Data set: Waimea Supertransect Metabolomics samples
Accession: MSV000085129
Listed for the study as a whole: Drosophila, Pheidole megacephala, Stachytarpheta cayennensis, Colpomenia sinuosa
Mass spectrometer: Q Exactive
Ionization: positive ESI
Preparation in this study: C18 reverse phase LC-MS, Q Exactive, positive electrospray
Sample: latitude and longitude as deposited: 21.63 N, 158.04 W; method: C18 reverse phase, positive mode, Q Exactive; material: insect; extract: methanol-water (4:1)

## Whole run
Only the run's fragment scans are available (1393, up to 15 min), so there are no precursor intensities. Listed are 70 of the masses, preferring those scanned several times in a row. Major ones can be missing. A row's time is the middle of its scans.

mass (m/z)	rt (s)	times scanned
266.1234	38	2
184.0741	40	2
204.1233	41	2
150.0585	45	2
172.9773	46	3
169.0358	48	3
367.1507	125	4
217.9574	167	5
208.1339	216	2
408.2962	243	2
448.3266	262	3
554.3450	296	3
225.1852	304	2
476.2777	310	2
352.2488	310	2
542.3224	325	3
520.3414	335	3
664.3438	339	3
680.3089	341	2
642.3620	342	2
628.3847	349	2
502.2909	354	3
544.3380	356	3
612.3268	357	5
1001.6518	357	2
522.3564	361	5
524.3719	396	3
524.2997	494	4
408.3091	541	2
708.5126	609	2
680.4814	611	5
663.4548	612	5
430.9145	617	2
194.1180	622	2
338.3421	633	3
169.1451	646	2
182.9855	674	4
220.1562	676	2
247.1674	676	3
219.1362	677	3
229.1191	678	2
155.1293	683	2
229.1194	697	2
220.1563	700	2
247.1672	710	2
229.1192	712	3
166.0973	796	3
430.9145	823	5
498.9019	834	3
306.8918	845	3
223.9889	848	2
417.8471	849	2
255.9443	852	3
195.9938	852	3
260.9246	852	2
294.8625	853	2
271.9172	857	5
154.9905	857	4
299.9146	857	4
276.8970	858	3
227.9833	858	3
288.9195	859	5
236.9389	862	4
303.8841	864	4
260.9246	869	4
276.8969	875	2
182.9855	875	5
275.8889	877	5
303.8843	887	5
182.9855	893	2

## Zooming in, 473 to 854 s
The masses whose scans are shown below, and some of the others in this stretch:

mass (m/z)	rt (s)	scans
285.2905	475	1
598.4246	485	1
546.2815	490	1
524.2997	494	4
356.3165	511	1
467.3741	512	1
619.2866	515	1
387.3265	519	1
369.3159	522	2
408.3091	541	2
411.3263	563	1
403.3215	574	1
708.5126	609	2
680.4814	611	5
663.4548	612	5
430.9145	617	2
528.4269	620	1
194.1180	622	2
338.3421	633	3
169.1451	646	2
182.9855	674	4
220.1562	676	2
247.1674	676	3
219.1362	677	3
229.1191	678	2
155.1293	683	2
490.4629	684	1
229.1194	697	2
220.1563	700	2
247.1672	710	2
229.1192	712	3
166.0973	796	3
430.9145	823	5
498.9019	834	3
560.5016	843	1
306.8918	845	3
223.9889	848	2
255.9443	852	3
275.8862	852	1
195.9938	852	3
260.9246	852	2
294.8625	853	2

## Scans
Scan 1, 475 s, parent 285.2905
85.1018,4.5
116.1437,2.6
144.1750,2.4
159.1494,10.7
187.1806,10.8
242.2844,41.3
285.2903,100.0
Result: Precursor loses HNCO to 242.2844. [M+H]+ of C17H36N2O; best candidate, uncertain: 1-heptyl-1-nonylurea, CCCCCCCCCN(CCCCCCC)C(N)=O. Confidence 0.56.
Candidates for C17H36N2O [M+H]+, with the chance of each:
- 0.56 1-heptyl-1-nonylurea, CCCCCCCCCN(CCCCCCC)C(N)=O
- 0.44 none of these

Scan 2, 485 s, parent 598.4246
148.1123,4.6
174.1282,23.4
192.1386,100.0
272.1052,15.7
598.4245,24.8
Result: Ion C33H61NO6P+; neutral C33H60NO6P, RDBE 5; structure open.

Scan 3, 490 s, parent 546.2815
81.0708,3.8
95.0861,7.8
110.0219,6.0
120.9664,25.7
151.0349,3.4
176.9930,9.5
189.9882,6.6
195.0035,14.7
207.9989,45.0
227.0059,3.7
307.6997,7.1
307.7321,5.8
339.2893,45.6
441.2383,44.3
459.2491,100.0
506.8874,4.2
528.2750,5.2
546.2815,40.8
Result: Lipid LPS 18:1 (C24H46NO9P, [M+Na]+); chains and positions are not fixed. Confidence 0.97.

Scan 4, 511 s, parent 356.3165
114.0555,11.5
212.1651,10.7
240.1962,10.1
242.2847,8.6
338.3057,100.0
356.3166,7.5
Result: Tentatively 4-[hexadecyl(methyl)amino]-4-oxobutanoic acid, CCCCCCCCCCCCCCCCN(C)C(=O)CCC(=O)O or a related isomer (C21H41NO3, [M+H]+). Confidence 0.65.

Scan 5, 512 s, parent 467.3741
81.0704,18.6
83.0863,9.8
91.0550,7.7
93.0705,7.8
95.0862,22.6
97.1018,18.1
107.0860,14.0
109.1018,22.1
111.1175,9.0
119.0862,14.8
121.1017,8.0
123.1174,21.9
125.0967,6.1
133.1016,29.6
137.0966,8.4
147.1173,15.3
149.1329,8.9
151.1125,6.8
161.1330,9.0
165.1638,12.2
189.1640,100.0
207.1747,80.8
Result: Small ions: 133.1016 C10H13+, 123.1174 C9H15+, 109.1018 C8H13+, 95.0862 C7H11+, 81.0704 C6H9+. Tentative formulas, best first: C28H51O5+, score 0.90.

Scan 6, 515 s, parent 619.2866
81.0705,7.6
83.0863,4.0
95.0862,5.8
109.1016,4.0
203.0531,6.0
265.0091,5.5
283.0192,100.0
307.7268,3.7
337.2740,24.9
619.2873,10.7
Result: Lipid LPI 18:2 (C27H49O12P, [M+Na]+); chains and positions are not fixed. Confidence 0.91.

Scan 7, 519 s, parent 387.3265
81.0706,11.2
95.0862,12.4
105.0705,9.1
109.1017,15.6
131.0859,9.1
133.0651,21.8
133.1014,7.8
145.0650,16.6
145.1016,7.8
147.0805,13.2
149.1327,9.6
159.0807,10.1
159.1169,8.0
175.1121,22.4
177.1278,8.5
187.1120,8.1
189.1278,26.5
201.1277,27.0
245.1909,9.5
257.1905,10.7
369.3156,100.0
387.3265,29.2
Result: The ion is C26H43O2+. Confidence 0.94.

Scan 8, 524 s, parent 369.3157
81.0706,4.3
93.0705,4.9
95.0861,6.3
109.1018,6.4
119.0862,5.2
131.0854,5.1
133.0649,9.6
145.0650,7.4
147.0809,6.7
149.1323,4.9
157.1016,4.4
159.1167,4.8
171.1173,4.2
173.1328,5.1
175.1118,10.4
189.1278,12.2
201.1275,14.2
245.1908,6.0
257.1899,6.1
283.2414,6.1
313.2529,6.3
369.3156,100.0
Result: Tentative composition C26H41O+. This ion alone may not settle the call. Confidence 0.75.

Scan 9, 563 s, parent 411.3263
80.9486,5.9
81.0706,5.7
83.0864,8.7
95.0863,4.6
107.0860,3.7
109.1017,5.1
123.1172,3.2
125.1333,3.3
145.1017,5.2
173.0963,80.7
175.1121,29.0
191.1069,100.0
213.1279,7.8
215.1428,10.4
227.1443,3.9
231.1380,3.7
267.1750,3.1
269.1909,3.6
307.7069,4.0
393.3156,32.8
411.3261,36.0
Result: Assigned product ions: 191.1069 C12H15O2+, 173.0963 C12H13O+. The ion is C28H43O2+. Confidence 1.00. Likely class: Steroids and steroid derivatives.

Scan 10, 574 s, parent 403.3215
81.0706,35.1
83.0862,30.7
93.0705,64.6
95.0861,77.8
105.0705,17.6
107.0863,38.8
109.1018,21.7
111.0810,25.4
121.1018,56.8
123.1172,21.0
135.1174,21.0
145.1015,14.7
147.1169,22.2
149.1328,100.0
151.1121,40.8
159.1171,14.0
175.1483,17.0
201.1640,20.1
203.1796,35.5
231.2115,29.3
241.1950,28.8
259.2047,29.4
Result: The ion is C26H43O3+. Confidence 0.99.

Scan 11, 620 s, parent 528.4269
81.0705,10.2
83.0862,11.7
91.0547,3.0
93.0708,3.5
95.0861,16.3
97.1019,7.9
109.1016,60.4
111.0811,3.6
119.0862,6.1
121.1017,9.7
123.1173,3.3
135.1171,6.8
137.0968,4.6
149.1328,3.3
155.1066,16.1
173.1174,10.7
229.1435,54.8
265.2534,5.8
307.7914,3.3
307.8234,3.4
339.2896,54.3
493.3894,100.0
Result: Ion C30H58NO6+, likely [M+NH4]+ of C30H54O6; structure open. Confidence 1.00.

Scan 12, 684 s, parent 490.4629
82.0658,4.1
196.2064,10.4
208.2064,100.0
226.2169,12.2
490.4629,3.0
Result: The ion is C32H60NO2+. Confidence 1.00.

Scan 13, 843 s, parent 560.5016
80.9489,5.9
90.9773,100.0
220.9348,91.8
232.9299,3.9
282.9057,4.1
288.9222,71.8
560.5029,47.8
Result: Reads as inorganic or metal-containing ion. Confidence 0.65.

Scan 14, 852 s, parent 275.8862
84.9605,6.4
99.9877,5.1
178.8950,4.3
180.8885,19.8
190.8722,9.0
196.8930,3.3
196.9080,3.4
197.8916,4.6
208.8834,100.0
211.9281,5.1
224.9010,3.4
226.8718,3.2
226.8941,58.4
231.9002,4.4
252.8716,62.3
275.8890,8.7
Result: Reads as inorganic or metal-containing ion. Confidence 0.80.

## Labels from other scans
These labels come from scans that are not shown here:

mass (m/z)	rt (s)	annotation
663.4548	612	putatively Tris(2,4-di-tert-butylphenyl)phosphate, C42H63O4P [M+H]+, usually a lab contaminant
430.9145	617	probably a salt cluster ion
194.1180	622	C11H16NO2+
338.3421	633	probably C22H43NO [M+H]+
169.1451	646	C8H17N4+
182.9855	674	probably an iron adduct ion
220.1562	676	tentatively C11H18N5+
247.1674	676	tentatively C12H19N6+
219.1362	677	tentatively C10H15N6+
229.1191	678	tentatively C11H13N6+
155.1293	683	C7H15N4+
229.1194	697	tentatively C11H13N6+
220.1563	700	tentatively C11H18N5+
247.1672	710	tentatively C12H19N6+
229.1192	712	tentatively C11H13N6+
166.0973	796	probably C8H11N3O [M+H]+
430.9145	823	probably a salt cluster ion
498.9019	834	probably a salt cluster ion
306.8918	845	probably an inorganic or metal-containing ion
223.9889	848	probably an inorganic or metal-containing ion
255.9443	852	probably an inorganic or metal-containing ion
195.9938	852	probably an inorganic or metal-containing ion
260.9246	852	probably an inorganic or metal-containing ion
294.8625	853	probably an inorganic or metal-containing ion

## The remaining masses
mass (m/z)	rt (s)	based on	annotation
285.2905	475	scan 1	tentatively 1-heptyl-1-nonylurea, C17H36N2O [M+H]+
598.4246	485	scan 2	C33H61NO6P+
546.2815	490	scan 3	LPS 18:1, C24H46NO9P [M+Na]+
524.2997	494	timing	probably [M+H]+ of the molecule that gives 546.2815 (LPS 18:1)
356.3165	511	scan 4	tentatively 4-[hexadecyl(methyl)amino]-4-oxobutanoic acid or an isomer, C21H41NO3 [M+H]+
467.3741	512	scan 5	unknown
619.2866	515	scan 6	LPI 18:2, C27H49O12P [M+Na]+
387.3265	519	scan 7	C26H43O2+
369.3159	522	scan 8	tentatively C26H41O+
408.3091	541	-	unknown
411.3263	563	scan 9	C28H43O2+
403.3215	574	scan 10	C26H43O3+
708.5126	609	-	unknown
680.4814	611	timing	probably [M+NH4]+ of the molecule that gives 663.4548 (putatively Tris(2,4-di-tert-butylphenyl)phosphate), usually a lab contaminant
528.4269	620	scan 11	probably C30H54O6 [M+NH4]+
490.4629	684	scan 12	C32H60NO2+
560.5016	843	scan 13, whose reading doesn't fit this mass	unknown
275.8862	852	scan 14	probably an inorganic or metal-containing ion

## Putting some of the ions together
- At 490 s, 2 masses probably come from one molecule, LPS 18:1 (C24H46NO9P): 546.2815 [M+Na]+ and 524.2997 [M+H]+.
- At 612 s, 2 masses probably come from one molecule, putatively Tris(2,4-di-tert-butylphenyl)phosphate (C42H63O4P), usually a lab contaminant: 663.4548 [M+H]+ and 680.4814 [M+NH4]+.